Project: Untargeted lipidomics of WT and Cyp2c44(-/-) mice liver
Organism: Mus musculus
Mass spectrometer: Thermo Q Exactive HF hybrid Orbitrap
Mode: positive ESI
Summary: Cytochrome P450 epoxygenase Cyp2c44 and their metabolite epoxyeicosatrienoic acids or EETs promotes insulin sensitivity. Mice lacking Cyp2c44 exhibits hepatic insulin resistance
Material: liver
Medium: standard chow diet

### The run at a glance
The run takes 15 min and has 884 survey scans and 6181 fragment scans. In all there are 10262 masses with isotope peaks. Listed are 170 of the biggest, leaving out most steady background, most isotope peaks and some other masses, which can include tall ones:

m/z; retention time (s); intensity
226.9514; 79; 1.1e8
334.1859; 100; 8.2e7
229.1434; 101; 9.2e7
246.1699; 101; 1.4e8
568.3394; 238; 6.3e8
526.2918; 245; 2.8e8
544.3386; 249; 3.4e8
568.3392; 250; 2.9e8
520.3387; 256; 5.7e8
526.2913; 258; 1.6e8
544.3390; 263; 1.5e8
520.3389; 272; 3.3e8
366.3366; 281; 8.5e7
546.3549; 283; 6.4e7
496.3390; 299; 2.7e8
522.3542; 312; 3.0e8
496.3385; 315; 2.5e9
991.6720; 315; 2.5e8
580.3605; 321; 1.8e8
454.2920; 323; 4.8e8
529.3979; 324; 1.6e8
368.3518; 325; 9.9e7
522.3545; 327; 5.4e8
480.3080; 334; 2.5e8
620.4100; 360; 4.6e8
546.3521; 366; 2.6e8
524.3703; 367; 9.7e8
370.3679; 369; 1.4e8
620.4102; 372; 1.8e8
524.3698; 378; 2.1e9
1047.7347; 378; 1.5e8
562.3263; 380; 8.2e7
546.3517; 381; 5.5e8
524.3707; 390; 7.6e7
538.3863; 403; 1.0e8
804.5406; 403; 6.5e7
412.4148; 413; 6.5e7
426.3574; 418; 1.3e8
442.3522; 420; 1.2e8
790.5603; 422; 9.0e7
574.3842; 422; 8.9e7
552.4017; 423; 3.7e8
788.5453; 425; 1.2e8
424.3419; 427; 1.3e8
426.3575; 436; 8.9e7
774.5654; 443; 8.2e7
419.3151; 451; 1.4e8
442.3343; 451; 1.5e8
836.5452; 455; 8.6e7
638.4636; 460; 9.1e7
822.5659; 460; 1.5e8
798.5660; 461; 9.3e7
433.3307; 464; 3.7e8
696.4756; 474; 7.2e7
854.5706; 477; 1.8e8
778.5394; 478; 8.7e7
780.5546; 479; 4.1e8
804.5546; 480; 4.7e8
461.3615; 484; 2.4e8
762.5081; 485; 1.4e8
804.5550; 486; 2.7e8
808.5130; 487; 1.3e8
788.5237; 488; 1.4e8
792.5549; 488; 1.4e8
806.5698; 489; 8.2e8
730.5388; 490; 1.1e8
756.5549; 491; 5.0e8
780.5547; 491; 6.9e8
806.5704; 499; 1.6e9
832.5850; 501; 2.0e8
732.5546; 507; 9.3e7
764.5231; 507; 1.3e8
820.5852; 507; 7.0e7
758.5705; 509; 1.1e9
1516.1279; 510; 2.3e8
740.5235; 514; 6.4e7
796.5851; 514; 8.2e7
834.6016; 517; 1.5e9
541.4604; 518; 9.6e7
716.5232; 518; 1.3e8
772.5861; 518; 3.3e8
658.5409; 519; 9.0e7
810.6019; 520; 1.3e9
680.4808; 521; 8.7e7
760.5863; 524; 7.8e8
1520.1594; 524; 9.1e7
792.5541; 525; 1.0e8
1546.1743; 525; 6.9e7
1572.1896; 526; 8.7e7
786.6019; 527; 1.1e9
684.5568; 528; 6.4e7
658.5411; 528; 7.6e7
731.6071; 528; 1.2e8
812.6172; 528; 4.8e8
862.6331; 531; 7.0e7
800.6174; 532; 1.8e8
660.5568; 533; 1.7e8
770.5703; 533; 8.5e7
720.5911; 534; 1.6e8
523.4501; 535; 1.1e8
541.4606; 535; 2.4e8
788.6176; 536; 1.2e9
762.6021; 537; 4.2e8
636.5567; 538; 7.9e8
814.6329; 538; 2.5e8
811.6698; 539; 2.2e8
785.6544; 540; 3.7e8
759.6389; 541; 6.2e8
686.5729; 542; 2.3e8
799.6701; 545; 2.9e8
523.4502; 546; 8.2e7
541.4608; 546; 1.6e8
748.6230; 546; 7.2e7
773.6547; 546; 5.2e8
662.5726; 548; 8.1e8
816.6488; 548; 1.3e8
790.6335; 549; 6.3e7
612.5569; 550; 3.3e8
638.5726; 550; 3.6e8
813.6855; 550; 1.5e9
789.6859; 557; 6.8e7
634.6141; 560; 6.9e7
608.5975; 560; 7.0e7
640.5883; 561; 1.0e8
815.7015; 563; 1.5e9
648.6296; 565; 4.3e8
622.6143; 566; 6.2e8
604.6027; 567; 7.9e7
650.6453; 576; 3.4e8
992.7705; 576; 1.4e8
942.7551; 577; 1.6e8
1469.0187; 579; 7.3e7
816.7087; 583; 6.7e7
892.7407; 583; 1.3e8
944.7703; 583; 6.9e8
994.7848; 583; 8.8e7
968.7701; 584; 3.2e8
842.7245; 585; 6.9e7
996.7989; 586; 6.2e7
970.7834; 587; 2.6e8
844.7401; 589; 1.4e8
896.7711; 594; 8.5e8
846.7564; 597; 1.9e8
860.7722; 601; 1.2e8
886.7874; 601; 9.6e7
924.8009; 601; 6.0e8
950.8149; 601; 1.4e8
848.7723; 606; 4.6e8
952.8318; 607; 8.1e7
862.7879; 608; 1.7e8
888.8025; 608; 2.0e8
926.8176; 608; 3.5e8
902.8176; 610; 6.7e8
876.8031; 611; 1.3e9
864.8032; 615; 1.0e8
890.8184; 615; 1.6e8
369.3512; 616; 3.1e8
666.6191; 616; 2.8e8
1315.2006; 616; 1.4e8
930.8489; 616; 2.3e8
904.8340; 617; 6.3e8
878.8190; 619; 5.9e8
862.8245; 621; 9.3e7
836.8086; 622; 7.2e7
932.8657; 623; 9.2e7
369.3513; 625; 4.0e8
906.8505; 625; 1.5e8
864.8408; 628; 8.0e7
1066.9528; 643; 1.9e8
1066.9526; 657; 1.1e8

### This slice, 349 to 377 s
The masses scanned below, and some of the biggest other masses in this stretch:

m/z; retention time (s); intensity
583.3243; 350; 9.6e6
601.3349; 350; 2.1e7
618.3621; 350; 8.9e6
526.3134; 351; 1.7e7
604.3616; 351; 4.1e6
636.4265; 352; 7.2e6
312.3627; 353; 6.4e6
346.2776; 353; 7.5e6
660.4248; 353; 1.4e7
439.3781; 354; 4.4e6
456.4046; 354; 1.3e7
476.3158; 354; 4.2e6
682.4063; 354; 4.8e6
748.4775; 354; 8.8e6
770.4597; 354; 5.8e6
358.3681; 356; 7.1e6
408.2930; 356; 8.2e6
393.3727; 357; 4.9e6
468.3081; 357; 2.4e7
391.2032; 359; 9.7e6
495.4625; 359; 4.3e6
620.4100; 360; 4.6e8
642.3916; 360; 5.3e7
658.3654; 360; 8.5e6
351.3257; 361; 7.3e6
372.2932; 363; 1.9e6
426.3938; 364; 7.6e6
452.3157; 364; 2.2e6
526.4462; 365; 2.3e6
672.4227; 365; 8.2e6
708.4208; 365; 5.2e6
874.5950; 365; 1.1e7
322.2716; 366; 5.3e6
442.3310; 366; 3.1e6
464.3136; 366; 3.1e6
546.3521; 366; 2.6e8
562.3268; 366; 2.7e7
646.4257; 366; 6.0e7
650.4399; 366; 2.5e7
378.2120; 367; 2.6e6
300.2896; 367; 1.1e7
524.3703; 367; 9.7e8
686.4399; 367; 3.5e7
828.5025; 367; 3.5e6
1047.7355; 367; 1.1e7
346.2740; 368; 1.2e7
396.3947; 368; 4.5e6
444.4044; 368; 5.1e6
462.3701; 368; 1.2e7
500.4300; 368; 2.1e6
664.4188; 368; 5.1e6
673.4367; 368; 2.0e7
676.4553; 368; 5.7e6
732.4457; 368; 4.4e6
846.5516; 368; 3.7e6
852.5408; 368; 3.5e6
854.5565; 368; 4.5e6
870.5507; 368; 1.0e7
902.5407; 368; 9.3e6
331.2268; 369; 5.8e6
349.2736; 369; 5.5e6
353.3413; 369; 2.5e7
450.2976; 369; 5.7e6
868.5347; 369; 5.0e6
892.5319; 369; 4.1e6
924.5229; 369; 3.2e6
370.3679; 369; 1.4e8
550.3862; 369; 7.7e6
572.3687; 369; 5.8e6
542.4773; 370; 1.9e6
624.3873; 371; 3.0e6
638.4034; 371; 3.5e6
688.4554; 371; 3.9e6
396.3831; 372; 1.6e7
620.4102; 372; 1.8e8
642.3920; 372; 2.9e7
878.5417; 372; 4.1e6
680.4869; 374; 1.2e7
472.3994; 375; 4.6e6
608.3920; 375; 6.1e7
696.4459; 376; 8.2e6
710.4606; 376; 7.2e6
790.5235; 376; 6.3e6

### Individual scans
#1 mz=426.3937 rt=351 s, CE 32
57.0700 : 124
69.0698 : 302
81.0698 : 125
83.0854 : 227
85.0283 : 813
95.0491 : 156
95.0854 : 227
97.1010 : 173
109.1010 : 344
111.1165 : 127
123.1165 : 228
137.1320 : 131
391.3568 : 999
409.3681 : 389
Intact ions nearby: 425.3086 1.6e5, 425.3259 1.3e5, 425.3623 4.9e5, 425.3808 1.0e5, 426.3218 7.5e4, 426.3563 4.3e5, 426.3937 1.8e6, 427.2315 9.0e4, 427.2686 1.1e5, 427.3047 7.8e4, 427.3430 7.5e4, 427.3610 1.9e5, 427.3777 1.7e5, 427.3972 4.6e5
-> C26H52NO3+; most likely C26H48O3 as [M+NH4]+. No structure assigned.
Fragment ions: m/z 57.0700 C4H9+; m/z 69.0698 C5H9+; m/z 81.0698 C6H9+; m/z 83.0854 C6H11+; m/z 85.0283 C4H5O2+; m/z 95.0491 C6H7O+; m/z 95.0854 C7H11+; m/z 97.1010 C7H13+; m/z 109.1010 C8H13+; m/z 111.1165 C8H15+; m/z 137.1320 C10H17+; m/z 391.3568 C26H47O2+ (loss of H2O + NH3); m/z 409.3681 C26H49O3+ (loss of NH3)

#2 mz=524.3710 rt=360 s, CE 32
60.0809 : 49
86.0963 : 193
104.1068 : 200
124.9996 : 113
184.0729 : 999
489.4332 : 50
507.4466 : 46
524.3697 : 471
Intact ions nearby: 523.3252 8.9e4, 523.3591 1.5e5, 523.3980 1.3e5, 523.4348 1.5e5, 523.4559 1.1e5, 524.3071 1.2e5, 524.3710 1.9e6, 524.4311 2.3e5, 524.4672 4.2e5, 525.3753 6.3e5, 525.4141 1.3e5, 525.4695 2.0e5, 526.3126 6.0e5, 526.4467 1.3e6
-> LPC 18:0, C26H54NO7P, [M+H]+; lysophosphatidylcholine by its class-specific fragments. The spectrum gives chain length, not branching or attachment site.
Fragment ions: m/z 60.0809 C3H10N+; m/z 86.0963 C5H12N+; m/z 104.1068 C5H14NO+; m/z 124.9996 C2H6O4P+; m/z 184.0729 C5H15NO4P+; m/z 524.3697 C26H55NO7P+ precursor

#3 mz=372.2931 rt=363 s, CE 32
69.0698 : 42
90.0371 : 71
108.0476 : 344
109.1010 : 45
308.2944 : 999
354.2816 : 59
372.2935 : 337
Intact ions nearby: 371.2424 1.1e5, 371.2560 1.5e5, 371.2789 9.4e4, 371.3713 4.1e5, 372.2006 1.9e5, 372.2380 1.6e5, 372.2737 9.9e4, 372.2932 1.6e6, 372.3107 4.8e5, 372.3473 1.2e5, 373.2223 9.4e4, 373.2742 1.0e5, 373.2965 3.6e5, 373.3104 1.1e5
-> Ion formula probably C21H42NO2S+. The call may need more than this one scan.
Fragment ions: m/z 69.0698 C5H9+; m/z 90.0371 C3H8NS+; m/z 108.0476 C3H10NOS+; m/z 109.1010 C8H13+; m/z 308.2944 C20H38NO+ (loss of CH4OS); m/z 354.2816 C21H40NOS+ (loss of H2O); m/z 372.2935 C21H42NO2S+ precursor
Possible structures for C21H41NO2S [M+H]+ (probability): CCCCCCCCCCCCCCCCCC1NC(C(=O)O)CS1 (in silico): 0.12; other: 0.88

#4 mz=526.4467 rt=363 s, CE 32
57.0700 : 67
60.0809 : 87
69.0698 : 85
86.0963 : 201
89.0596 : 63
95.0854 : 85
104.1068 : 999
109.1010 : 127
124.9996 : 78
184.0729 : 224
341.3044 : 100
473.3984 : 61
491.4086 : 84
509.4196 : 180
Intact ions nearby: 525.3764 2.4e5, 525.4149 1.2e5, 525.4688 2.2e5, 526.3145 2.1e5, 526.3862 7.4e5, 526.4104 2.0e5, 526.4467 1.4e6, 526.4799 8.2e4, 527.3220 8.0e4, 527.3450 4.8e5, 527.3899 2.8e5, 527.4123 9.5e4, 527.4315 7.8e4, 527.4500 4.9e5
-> Ion formula probably C31H60NO5+.
Fragment ions: m/z 57.0700 C4H9+; m/z 69.0698 C5H9+; m/z 95.0854 C7H11+; m/z 109.1010 C8H13+; m/z 341.3044 C21H41O3+ (loss of C10H19NO2); m/z 473.3984 C31H53O3+ (loss of 2 H2O + NH3); m/z 491.4086 C31H55O4+ (loss of H2O + NH3); m/z 509.4196 C31H57O5+ (loss of NH3)

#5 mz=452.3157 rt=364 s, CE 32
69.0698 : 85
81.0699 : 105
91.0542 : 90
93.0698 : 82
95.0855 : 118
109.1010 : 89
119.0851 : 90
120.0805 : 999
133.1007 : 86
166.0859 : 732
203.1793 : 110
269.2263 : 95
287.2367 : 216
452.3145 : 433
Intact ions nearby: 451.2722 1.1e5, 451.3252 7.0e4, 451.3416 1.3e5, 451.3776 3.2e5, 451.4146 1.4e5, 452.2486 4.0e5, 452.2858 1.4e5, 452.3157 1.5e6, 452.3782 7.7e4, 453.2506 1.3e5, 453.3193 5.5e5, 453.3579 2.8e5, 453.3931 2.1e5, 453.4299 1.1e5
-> C29H42NO3+; most likely C29H41NO3 as [M+H]+. No structure assigned. Class: Carboxylic acids and derivatives.
Fragment ions: m/z 69.0698 C5H9+; m/z 81.0699 C6H9+; m/z 91.0542 C7H7+; m/z 93.0698 C7H9+; m/z 95.0855 C7H11+; m/z 109.1010 C8H13+; m/z 119.0851 C9H11+; m/z 120.0805 C8H10N+; m/z 133.1007 C10H13+; m/z 166.0859 C9H12NO2+; m/z 203.1793 C15H23+; m/z 269.2263 C20H29+ (loss of C9H13NO3); m/z 287.2367 C20H31O+ (loss of C9H11NO2); m/z 452.3145 C29H42NO3+ precursor

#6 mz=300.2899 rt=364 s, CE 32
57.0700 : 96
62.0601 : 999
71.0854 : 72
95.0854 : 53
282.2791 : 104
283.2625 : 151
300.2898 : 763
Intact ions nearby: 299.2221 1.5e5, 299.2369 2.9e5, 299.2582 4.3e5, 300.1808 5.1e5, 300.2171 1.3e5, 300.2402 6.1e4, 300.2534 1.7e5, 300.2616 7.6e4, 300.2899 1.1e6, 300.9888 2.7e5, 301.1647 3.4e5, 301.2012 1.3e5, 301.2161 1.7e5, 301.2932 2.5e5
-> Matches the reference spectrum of Palmitoylethanolamide. Formula C18H37NO2, ion [M+H]+, structure CCCCCCCCCCCCCCCC(=O)NCCO. The spectrum does not place double bonds or branches. Belongs to Organic acids and derivatives > Carboximidic acids and derivatives.
Fragment ions: m/z 57.0700 C4H9+; m/z 62.0601 C2H8NO+; m/z 71.0854 C5H11+; m/z 95.0854 C7H11+; m/z 282.2791 C18H36NO+ (loss of H2O); m/z 283.2625 C18H35O2+ (loss of NH3); m/z 300.2898 C18H38NO2+ precursor

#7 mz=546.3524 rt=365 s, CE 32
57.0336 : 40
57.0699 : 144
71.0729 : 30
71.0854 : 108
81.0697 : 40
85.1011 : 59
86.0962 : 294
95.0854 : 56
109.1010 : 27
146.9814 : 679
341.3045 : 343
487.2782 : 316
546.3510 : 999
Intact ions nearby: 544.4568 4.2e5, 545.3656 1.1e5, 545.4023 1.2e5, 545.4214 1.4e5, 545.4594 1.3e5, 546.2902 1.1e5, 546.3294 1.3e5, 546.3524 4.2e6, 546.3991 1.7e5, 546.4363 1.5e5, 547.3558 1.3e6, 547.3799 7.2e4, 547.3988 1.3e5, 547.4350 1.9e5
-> Comes out with scan 2, and together they fit one molecule, C26H54NO7P, as [M+H]+ there and [M+Na]+ here. That would make the ion C26H54NNaO7P+.
Fragment ions: m/z 57.0336 C3H5O+; m/z 57.0699 C4H9+; m/z 71.0854 C5H11+; m/z 81.0697 C6H9+; m/z 85.1011 C6H13+; m/z 86.0962 C5H12N+; m/z 95.0854 C7H11+; m/z 109.1010 C8H13+; m/z 146.9814 C2H5NaO4P+; m/z 341.3045 C21H41O3+; m/z 487.2782 C23H45NaO7P+ (loss of C3H9N); m/z 546.3510 C26H54NNaO7P+ precursor

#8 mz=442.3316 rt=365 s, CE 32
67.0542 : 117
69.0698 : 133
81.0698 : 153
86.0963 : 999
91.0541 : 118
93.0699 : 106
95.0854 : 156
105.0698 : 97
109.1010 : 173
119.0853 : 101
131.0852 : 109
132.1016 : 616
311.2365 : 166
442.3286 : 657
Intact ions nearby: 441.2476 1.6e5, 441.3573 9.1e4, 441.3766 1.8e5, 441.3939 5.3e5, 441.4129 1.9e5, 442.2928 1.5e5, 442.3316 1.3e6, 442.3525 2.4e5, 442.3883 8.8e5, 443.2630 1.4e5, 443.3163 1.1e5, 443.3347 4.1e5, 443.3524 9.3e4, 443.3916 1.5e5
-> C28H44NO3+; most likely C28H43NO3 as [M+H]+. No structure assigned. Class: Carboxylic acids and derivatives.
Fragment ions: m/z 67.0542 C5H7+; m/z 69.0698 C5H9+; m/z 81.0698 C6H9+; m/z 86.0963 C5H12N+; m/z 91.0541 C7H7+; m/z 93.0699 C7H9+; m/z 95.0854 C7H11+; m/z 105.0698 C8H9+; m/z 109.1010 C8H13+; m/z 119.0853 C9H11+; m/z 131.0852 C10H11+; m/z 132.1016 C6H14NO2+; m/z 311.2365 C22H31O+ (loss of C6H13NO2); m/z 442.3286 C28H44NO3+ precursor

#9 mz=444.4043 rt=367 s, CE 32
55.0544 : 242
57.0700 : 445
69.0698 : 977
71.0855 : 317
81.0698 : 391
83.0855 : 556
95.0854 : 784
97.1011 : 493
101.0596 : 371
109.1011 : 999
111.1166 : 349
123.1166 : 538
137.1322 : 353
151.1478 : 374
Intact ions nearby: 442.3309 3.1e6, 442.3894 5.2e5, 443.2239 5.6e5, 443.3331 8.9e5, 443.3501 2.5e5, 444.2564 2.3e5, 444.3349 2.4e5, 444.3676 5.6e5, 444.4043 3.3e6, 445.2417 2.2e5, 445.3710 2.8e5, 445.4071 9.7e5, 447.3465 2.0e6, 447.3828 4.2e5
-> C26H54NO4+; most likely C26H50O4 as [M+NH4]+. No structure assigned.
Fragment ions: m/z 55.0544 C4H7+; m/z 57.0700 C4H9+; m/z 69.0698 C5H9+; m/z 71.0855 C5H11+; m/z 81.0698 C6H9+; m/z 83.0855 C6H11+; m/z 95.0854 C7H11+; m/z 97.1011 C7H13+; m/z 101.0596 C5H9O2+; m/z 109.1011 C8H13+; m/z 111.1166 C8H15+; m/z 137.1322 C10H17+; m/z 151.1478 C11H19+

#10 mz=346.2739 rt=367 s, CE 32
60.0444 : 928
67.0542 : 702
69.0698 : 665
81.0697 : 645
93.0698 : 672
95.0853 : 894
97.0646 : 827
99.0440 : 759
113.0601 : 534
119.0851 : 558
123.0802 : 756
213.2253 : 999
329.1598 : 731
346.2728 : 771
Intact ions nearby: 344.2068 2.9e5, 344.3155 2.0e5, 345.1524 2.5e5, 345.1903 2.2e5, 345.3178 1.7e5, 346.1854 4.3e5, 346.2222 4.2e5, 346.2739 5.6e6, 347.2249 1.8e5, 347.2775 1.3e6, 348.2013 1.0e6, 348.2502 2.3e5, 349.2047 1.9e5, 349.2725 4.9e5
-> Composition C22H36NO2+; not identified further. A better scan would help confirm this.
Fragment ions: m/z 60.0444 C2H6NO+; m/z 67.0542 C5H7+; m/z 69.0698 C5H9+; m/z 81.0697 C6H9+; m/z 93.0698 C7H9+; m/z 95.0853 C7H11+; m/z 97.0646 C6H9O+; m/z 99.0440 C5H7O2+; m/z 113.0601 C6H9O2+; m/z 119.0851 C9H11+; m/z 346.2728 C22H36NO2+ precursor

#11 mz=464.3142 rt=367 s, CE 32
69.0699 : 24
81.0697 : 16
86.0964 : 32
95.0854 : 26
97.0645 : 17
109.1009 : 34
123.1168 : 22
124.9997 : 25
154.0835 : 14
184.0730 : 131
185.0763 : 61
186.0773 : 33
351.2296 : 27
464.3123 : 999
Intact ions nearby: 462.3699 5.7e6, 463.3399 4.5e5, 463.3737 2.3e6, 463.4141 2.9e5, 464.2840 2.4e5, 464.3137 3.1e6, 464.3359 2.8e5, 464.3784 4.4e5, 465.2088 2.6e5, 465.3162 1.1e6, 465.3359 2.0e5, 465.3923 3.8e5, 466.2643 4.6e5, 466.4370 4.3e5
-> Appears at about the same time as scan 8, and together they fit one molecule, C28H43NO3, as [M+H]+ there and [M+Na]+ here. Going by this scan only: [M+H]+ of LPE O-18:2, C23H46NO6P. A better scan would help confirm this.
Fragment ions: m/z 69.0699 C5H9+; m/z 81.0697 C6H9+; m/z 86.0964 C5H12N+; m/z 95.0854 C7H11+; m/z 97.0645 C6H9O+; m/z 109.1009 C8H13+; m/z 124.9997 C2H6O4P+; m/z 184.0730 C5H15NO4P+; m/z 351.2296 C17H36O5P+ (loss of C6H11NO); m/z 464.3123 C23H47NO6P+ precursor

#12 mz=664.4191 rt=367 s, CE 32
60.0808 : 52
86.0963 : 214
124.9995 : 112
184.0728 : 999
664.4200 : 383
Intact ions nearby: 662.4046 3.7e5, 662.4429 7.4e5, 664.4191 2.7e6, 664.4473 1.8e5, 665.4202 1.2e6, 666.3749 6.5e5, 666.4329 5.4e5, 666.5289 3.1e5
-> Ion formula probably C33H63NO10P+.
Fragment ions: m/z 60.0808 C3H10N+; m/z 86.0963 C5H12N+; m/z 124.9995 C2H6O4P+; m/z 184.0728 C5H15NO4P+; m/z 664.4200 C33H63NO10P+ precursor

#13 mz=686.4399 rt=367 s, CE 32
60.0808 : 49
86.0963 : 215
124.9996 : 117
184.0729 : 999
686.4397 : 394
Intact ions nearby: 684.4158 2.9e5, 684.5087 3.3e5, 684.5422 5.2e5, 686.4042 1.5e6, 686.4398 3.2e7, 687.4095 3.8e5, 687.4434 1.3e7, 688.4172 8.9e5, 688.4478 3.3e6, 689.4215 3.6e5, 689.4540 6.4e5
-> Ion formula probably C36H65NO9P+. Class: Glycerophospholipids.
Fragment ions: m/z 60.0808 C3H10N+; m/z 86.0963 C5H12N+; m/z 124.9996 C2H6O4P+; m/z 184.0729 C5H15NO4P+; m/z 686.4397 C36H65NO9P+ precursor

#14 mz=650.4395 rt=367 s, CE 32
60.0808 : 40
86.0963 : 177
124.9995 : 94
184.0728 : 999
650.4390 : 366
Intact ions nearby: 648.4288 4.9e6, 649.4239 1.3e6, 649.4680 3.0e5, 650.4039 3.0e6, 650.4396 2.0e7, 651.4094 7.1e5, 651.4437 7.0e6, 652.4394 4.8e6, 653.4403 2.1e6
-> Likely the lipid PC 25:1;O (C33H65NO9P, [M]+).
Fragment ions: m/z 60.0808 C3H10N+; m/z 86.0963 C5H12N+; m/z 124.9995 C2H6O4P+; m/z 184.0728 C5H15NO4P+; m/z 650.4390 C33H65NO9P+ precursor

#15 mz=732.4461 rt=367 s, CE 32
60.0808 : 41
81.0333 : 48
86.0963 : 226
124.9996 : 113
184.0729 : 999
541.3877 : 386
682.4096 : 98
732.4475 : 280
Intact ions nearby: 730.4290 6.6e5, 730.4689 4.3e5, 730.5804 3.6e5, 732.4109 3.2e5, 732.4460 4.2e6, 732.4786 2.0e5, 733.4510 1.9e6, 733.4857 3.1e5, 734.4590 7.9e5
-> Tentative formulas, best first: C44H62NO8+, score 0.60. Top candidate: [M+H]+ of C44H61NO8. Assuming C44H62NO8+: fragments: 682.4096 C43H56NO6+, 541.3877 C34H53O5+, 86.0963 C5H12N+, 81.0333 C5H5O+, 60.0808 C3H10N+.

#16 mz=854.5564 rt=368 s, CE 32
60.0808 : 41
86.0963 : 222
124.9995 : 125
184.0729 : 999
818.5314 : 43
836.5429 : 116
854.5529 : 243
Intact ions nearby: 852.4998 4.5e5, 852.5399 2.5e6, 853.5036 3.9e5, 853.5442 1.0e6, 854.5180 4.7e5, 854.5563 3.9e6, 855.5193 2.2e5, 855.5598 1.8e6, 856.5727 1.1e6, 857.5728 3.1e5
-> A weak lead: PC 38:6;O3, C46H80NO11P, [M+H]+.
Fragment ions: m/z 60.0808 C3H10N+; m/z 86.0963 C5H12N+; m/z 124.9995 C2H6O4P+; m/z 184.0729 C5H15NO4P+; m/z 818.5314 C46H77NO9P+ (loss of 2 H2O); m/z 836.5429 C46H79NO10P+ (loss of H2O); m/z 854.5529 C46H81NO11P+ precursor

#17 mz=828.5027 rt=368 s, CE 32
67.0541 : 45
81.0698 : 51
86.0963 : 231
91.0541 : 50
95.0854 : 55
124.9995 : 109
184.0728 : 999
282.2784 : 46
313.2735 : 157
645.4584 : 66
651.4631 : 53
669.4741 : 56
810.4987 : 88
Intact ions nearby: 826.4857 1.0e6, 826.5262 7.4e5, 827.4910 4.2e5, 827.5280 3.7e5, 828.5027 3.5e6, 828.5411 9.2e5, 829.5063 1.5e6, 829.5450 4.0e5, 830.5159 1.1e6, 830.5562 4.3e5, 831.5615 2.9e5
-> Small ions: 95.0854 C7H11+, 86.0963 C5H12N+, 81.0698 C6H9+.

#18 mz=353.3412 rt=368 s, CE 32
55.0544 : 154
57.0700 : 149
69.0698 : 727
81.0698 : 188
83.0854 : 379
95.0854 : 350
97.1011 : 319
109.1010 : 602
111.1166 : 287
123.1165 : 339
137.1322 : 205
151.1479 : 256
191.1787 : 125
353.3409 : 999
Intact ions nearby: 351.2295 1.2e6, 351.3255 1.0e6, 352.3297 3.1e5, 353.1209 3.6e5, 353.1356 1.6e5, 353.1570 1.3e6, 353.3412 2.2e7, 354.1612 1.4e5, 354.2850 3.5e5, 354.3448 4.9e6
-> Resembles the [M+H]+ spectrum of FA 22:1 (m/z 339.3258); the precursor differs by +CH2. 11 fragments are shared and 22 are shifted. Likely C23H44O2, observed as [M+H]+. Reads as one more CH2 (methylated form or homolog).
Fragment ions: m/z 55.0544 C4H7+; m/z 57.0700 C4H9+; m/z 69.0698 C5H9+; m/z 81.0698 C6H9+; m/z 83.0854 C6H11+; m/z 95.0854 C7H11+; m/z 97.1011 C7H13+; m/z 109.1010 C8H13+; m/z 111.1166 C8H15+; m/z 137.1322 C10H17+; m/z 151.1479 C11H19+; m/z 191.1787 C14H23+; m/z 353.3409 C23H45O2+ precursor

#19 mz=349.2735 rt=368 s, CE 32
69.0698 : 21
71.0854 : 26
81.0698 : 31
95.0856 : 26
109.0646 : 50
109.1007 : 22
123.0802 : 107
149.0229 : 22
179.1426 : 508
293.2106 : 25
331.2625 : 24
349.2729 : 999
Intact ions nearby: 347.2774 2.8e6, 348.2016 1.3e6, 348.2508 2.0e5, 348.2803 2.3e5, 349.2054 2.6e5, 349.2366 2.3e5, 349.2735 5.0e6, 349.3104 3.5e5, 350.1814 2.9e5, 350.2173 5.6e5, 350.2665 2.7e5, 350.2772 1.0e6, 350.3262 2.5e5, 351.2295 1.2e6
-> Composition C22H37O3+; not identified further. Class: Fatty Acyls.
Fragment ions: m/z 69.0698 C5H9+; m/z 71.0854 C5H11+; m/z 81.0698 C6H9+; m/z 95.0856 C7H11+; m/z 109.0646 C7H9O+; m/z 109.1007 C8H13+; m/z 179.1426 C12H19O+ (loss of C10H18O2); m/z 293.2106 C18H29O3+ (loss of C4H8); m/z 331.2625 C22H35O2+ (loss of H2O); m/z 349.2729 C22H37O3+ precursor

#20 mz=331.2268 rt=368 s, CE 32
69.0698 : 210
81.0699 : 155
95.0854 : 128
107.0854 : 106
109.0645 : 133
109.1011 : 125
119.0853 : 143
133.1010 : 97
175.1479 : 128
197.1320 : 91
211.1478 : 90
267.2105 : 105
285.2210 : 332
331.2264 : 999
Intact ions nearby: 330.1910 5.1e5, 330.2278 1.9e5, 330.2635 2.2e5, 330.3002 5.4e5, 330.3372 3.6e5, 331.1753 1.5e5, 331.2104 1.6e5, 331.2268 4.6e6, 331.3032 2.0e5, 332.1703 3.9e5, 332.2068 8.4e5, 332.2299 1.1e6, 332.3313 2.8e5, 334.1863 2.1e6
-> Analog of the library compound (CC(C=CC1=C(C)CCCC1(C)C)=CC=C1COC(=O)C=C1C); mass difference +18.0106, +H2O. 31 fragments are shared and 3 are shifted. Ion formula C21H31O3+. Suggests water added: a hydrated form, or a less dehydrated ion of the same compound. The scaffold is a hypothesis.
Fragment ions: m/z 69.0698 C5H9+; m/z 81.0699 C6H9+; m/z 95.0854 C7H11+; m/z 107.0854 C8H11+; m/z 109.0645 C7H9O+; m/z 109.1011 C8H13+; m/z 119.0853 C9H11+; m/z 133.1010 C10H13+ (loss of C11H18O3); m/z 175.1479 C13H19+ (loss of C8H12O3); m/z 197.1320 C15H17+ (loss of C6H14O3); m/z 211.1478 C16H19+ (loss of C5H12O3); m/z 267.2105 C20H27+ (loss of CH2O2 + H2O); m/z 285.2210 C20H29O+ (loss of CH2O2); m/z 331.2264 C21H31O3+ precursor

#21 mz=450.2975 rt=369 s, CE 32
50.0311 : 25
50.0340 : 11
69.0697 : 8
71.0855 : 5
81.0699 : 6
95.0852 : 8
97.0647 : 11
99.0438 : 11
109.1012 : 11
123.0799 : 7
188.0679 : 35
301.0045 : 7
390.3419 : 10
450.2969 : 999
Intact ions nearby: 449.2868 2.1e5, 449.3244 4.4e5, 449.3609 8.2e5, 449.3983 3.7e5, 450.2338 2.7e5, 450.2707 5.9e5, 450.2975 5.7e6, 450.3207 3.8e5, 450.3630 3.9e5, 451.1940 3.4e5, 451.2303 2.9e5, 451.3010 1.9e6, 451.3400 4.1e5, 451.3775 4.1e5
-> Ion formula probably C22H45NO6P+. Another ion of the same compound would help confirm this.
Fragment ions: m/z 69.0697 C5H9+; m/z 71.0855 C5H11+; m/z 81.0699 C6H9+; m/z 95.0852 C7H11+; m/z 97.0647 C6H9O+; m/z 99.0438 C5H7O2+; m/z 109.1012 C8H13+; m/z 188.0679 C4H15NO5P+; m/z 450.2969 C22H45NO6P+ precursor

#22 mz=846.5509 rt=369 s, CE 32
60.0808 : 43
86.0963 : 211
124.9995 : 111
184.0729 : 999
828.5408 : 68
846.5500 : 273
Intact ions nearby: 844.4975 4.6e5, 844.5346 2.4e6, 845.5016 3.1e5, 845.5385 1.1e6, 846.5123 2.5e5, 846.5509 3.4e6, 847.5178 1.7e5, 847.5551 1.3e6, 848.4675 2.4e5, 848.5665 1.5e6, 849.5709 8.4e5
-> A weak lead: PC 36:4;O4, C44H80NO12P, [M+H]+.
Fragment ions: m/z 60.0808 C3H10N+; m/z 86.0963 C5H12N+; m/z 124.9995 C2H6O4P+; m/z 184.0729 C5H15NO4P+; m/z 828.5408 C44H79NO11P+ (loss of H2O); m/z 846.5500 C44H81NO12P+ precursor

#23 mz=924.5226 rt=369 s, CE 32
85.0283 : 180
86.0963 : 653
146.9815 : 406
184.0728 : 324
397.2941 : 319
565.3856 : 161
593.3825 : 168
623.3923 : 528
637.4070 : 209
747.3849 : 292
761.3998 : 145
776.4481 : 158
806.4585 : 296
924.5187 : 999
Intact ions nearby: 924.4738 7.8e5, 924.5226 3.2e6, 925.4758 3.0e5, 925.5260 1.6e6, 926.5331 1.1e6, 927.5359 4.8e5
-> Small ions: 86.0963 C5H12N+, 85.0283 C4H5O2+.

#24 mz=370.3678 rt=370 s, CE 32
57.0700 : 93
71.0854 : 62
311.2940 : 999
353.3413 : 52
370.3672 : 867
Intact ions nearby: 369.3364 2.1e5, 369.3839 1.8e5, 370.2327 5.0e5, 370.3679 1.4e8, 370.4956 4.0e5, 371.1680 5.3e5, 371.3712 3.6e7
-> Comes out with scan 18, and together they fit one molecule, C23H44O2, as [M+H]+ there and [M+NH4]+ here. Going by this scan only: [M]+ of C23H48NO2; probably Choline stearate, CCCCCCCCCCCCCCCCCC(=O)OCC[N+](C)(C)C or a near isomer. Class: Organonitrogen compounds.
Fragment ions: m/z 57.0700 C4H9+; m/z 71.0854 C5H11+; m/z 311.2940 C20H39O2+ (loss of C3H9N); m/z 353.3413 C23H45O2+ (loss of NH3); m/z 370.3672 C23H48NO2+ precursor

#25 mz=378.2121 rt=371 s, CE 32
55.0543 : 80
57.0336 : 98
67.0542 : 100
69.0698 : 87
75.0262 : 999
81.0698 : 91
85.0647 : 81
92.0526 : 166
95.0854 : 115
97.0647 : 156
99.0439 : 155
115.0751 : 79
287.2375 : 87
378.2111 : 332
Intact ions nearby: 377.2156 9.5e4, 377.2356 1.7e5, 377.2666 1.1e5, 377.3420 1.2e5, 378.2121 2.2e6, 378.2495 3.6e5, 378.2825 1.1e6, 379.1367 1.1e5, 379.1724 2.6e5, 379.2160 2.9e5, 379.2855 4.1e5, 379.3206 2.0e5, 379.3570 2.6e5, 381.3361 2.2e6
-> Ion formula probably C17H32NO8+. A better scan would help confirm this. Some main peaks are unassigned, so the spectrum may be mixed.

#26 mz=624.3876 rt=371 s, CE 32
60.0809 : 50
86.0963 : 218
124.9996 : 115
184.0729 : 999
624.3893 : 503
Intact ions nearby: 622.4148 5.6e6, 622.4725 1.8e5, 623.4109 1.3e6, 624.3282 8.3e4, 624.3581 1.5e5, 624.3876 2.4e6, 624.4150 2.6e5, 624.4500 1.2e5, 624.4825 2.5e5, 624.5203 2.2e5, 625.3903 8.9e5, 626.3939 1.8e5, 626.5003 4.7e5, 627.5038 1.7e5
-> A weak lead: PC 22:1;O2, C30H58NO10P, [M+H]+.
Fragment ions: m/z 60.0809 C3H10N+; m/z 86.0963 C5H12N+; m/z 124.9996 C2H6O4P+; m/z 184.0729 C5H15NO4P+; m/z 624.3893 C30H59NO10P+ precursor

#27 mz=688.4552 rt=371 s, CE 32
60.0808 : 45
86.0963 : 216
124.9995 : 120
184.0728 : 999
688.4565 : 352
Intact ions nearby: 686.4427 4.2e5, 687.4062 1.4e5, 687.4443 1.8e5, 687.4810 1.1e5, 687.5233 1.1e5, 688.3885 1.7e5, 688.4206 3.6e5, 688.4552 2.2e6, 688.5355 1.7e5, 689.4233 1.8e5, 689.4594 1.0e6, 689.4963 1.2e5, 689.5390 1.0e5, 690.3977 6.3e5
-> Ion formula probably C36H67NO9P+. Class: Glycerophospholipids.
Fragment ions: m/z 60.0808 C3H10N+; m/z 86.0963 C5H12N+; m/z 124.9995 C2H6O4P+; m/z 184.0728 C5H15NO4P+; m/z 688.4565 C36H67NO9P+ precursor

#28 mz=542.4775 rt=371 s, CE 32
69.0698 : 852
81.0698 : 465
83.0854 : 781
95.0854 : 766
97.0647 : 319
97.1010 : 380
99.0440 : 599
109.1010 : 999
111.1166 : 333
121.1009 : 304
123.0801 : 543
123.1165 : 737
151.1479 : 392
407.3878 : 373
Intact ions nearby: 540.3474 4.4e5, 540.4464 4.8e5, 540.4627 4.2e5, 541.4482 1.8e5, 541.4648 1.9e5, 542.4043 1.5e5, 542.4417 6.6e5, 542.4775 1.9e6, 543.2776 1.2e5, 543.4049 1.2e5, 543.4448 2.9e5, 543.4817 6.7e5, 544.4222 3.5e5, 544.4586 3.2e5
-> Ion formula probably C32H64NO5+. The call may need more than this one scan.
Fragment ions: m/z 69.0698 C5H9+; m/z 81.0698 C6H9+; m/z 83.0854 C6H11+; m/z 95.0854 C7H11+; m/z 97.0647 C6H9O+; m/z 97.1010 C7H13+; m/z 99.0440 C5H7O2+; m/z 109.1010 C8H13+; m/z 111.1166 C8H15+; m/z 151.1479 C11H19+; m/z 407.3878 C27H51O2+ (loss of C5H13NO3)

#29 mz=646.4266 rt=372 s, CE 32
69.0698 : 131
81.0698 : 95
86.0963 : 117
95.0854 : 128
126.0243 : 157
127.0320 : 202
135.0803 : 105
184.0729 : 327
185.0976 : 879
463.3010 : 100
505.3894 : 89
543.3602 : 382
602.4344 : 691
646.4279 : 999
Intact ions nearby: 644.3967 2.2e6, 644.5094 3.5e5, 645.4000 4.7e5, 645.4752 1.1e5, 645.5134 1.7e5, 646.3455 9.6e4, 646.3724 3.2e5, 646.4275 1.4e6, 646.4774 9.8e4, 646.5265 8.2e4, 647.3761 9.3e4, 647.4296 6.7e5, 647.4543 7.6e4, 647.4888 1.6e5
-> Neutral losses: CO2 to 602.4344. Small ions: 95.0854 C7H11+, 86.0963 C5H12N+, 81.0698 C6H9+, 69.0698 C5H9+.

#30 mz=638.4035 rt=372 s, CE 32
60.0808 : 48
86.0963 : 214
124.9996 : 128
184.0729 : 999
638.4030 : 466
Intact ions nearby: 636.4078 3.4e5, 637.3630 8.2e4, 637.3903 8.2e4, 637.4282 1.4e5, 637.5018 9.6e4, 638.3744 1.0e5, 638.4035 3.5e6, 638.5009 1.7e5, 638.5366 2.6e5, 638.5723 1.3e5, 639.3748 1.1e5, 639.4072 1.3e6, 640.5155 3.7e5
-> A weak lead: PC 23:1;O2, C31H60NO10P, [M+H]+.
Fragment ions: m/z 60.0808 C3H10N+; m/z 86.0963 C5H12N+; m/z 124.9996 C2H6O4P+; m/z 184.0729 C5H15NO4P+; m/z 638.4030 C31H61NO10P+ precursor

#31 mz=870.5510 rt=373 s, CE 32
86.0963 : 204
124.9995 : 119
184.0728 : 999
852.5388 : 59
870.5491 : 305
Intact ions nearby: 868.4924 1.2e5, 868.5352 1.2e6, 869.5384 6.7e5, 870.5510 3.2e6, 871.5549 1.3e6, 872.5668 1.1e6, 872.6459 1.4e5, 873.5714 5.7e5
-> Ion formula probably C46H81NO12P+. Class: Glycerophospholipids.
Fragment ions: m/z 86.0963 C5H12N+; m/z 124.9995 C2H6O4P+; m/z 184.0728 C5H15NO4P+; m/z 852.5388 C46H79NO11P+ (loss of H2O); m/z 870.5491 C46H81NO12P+ precursor
Possible structures (probability): CCCCCC(O)C=CC1C(=O)CC(O)C1CCCCCCC(=O)OC(COC(=O)CCCCCCCCc1oc(CCC)c(C)c1C)COP(=O)(O)OCC[N+](C)(C)C as [M+H]+: 0.15; CCCCCC(O)C=CC1C(=O)CC(O)C1CCCCCCC(=O)OCC(COP(=O)(O)OCC[N+](C)(C)C)OC(=O)CCCCCCCCc1oc(CCC)c(C)c1C as [M+H]+: 0.08; CCC=CCC(C=CC1C2CC(OO2)C1CC=CCCCC(=O)OC(COC(=O)CCCCCCCC=CCCCCCCCC)COP(=O)([O-])OCC[N+](C)(C)C)OO as [M+H]+: 0.03; other: 0.74

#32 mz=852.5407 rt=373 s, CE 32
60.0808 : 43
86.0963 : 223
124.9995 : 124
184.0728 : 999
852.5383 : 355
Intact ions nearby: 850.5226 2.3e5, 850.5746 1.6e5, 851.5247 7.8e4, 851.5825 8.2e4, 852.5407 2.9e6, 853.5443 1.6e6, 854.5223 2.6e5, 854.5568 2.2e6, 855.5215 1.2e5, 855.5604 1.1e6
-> Appears at about the same time as scan 31, and together they fit one molecule, C46H80NO12P, as [M+H]+ there and [M+H-H2O]+ here. The ion is then C46H79NO11P+.
Fragment ions: m/z 60.0808 C3H10N+; m/z 86.0963 C5H12N+; m/z 124.9995 C2H6O4P+; m/z 184.0728 C5H15NO4P+; m/z 852.5383 C46H79NO11P+ precursor

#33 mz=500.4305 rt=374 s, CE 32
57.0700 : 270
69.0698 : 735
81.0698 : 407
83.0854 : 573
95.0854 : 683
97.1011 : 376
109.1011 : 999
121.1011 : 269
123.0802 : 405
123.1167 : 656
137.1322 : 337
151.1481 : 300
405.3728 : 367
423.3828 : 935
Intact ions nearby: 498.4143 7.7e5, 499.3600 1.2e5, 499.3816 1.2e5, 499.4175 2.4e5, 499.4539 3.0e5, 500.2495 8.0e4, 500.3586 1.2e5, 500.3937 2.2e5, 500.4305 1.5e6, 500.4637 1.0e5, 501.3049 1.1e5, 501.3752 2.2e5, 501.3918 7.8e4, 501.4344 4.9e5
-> Tentative formulas, best first: C29H58NO5+, score 0.88. Top candidate: [M+NH4]+ of C29H54O5. Assuming C29H58NO5+: assigned product ions: 423.3828 C27H51O3+, 405.3728 C27H49O2+, 151.1481 C11H19+, 137.1322 C10H17+, 109.1011 C8H13+, 97.1011 C7H13+, 95.0854 C7H11+, 83.0854 C6H11+, 81.0698 C6H9+, 69.0698 C5H9+, 57.0700 C4H9+.

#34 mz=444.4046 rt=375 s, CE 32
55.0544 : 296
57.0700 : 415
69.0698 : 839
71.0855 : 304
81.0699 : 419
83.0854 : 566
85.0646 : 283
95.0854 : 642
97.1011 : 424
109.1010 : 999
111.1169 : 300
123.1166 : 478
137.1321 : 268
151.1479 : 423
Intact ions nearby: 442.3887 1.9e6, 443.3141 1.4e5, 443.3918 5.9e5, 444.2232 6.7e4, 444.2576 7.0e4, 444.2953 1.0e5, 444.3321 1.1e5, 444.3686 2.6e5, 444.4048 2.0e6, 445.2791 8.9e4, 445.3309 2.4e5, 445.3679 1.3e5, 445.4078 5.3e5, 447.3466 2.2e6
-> Tentative formulas, best first: C26H54NO4+, score 0.78. Assuming C26H54NO4+: assigned product ions: 151.1479 C11H19+, 137.1321 C10H17+, 111.1169 C8H15+, 109.1010 C8H13+, 97.1011 C7H13+, 95.0854 C7H11+, 85.0646 C5H9O+, 83.0854 C6H11+, 81.0699 C6H9+, 71.0855 C5H11+, 69.0698 C5H9+, 57.0700 C4H9+, 55.0544 C4H7+.

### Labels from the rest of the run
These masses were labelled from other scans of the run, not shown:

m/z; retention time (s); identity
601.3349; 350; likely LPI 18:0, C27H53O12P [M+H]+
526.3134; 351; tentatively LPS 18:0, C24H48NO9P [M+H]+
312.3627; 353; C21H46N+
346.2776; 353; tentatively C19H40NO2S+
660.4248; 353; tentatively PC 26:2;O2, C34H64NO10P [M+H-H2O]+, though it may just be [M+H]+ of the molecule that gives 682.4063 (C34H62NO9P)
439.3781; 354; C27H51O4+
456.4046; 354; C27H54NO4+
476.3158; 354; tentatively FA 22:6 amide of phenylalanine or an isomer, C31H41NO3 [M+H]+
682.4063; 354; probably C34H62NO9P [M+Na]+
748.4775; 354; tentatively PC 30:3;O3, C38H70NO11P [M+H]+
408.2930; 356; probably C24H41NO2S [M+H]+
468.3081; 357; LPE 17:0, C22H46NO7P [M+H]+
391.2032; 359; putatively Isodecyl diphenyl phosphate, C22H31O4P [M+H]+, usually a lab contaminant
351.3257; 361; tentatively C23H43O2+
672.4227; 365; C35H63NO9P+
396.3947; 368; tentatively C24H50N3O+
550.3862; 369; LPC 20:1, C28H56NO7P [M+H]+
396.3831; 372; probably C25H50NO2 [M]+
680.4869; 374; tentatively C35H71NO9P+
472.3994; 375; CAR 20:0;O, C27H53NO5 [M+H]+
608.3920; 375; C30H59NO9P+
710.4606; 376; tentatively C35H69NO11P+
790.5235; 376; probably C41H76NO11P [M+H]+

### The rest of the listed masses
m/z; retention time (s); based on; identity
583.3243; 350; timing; probably [M+H-H2O]+ of the molecule that gives 601.3349 (likely LPI 18:0)
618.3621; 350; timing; probably [M+NH4]+ of the molecule that gives 601.3349 (likely LPI 18:0)
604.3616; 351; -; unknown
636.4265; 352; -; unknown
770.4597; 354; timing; probably [M+Na]+ of the molecule that gives 748.4775 (tentatively PC 30:3;O3)
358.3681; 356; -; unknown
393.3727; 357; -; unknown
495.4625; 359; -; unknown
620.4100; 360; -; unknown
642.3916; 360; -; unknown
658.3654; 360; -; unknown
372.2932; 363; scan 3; tentatively C21H42NO2S+
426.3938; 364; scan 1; probably C26H48O3 [M+NH4]+
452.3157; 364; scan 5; probably C29H41NO3 [M+H]+
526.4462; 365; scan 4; tentatively C31H60NO5+
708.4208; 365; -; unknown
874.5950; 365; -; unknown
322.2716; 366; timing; probably [M+Na]+ of the molecule that gives 300.2896 (putatively Palmitoylethanolamide or an isomer)
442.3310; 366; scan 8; probably C28H43NO3 [M+H]+
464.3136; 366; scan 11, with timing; likely LPE O-18:2, C23H46NO6P [M+H]+, though it may just be [M+Na]+ of the molecule that gives 442.3310 (C28H43NO3)
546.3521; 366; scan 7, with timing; probably [M+Na]+ of the molecule that gives 524.3703 (LPC 18:0)
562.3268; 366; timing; probably [M+K]+ of the molecule that gives 524.3703 (LPC 18:0)
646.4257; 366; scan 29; unknown
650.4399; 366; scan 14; likely PC 25:1;O, C33H65NO9P [M]+
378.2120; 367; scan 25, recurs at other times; tentatively C17H32NO8+ (the spectrum may be mixed) (perhaps background, or a peak's tail)
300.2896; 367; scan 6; putatively Palmitoylethanolamide or an isomer, C18H37NO2 [M+H]+
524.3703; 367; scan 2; LPC 18:0, C26H54NO7P [M+H]+
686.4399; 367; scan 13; tentatively C36H65NO9P+
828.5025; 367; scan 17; unknown
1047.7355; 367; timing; probably [2M+H]+ of the molecule that gives 524.3703 (LPC 18:0)
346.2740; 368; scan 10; probably C22H36NO2+
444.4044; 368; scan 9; probably C26H50O4 [M+NH4]+
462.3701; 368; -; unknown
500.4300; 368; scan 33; unknown
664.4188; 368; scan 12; tentatively C33H63NO10P+
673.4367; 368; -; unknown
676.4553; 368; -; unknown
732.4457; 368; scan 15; unknown
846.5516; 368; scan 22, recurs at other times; tentatively PC 36:4;O4, C44H80NO12P [M+H]+ (perhaps background, or a peak's tail)
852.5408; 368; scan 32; tentatively C46H79NO11P+
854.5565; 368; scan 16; tentatively PC 38:6;O3, C46H80NO11P [M+H]+
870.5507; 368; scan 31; tentatively C46H81NO12P+
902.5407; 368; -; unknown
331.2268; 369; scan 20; C21H31O3+
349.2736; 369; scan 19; C22H37O3+
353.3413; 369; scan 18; probably C23H44O2 [M+H]+
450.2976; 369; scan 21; tentatively C22H45NO6P+
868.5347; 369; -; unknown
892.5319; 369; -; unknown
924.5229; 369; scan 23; unknown
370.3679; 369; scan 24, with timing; likely Choline stearate or an isomer, C23H48NO2 [M]+, though it may just be [M+NH4]+ of the molecule that gives 353.3413 (C23H44O2)
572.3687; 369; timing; probably [M+Na]+ of the molecule that gives 550.3862 (LPC 20:1)
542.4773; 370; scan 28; tentatively C32H64NO5+
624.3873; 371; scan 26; tentatively PC 22:1;O2, C30H58NO10P [M+H]+
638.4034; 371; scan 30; tentatively PC 23:1;O2, C31H60NO10P [M+H]+
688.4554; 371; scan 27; tentatively C36H67NO9P+
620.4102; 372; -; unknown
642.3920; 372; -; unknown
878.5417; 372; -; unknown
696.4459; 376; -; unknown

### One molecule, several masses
- At 350 s, 3 masses probably come from one molecule, likely LPI 18:0 (C27H53O12P): 601.3349 [M+H]+, 618.3621 [M+NH4]+ and 583.3243 [M+H-H2O]+.
- At 354 s, 2 masses probably come from one molecule, tentatively PC 30:3;O3 (C38H70NO11P): 748.4775 [M+H]+ and 770.4597 [M+Na]+.
- At 367 s, 4 masses probably come from one molecule, LPC 18:0 (C26H54NO7P): 524.3703 [M+H]+, 546.3521 [M+Na]+, 562.3268 [M+K]+ and 1047.7355 [2M+H]+.
- At 367 s, 2 masses probably come from one molecule, putatively Palmitoylethanolamide or an isomer (C18H37NO2): 300.2896 [M+H]+ and 322.2716 [M+Na]+.
- At 369 s, 2 masses probably come from one molecule, LPC 20:1 (C28H56NO7P): 550.3862 [M+H]+ and 572.3687 [M+Na]+.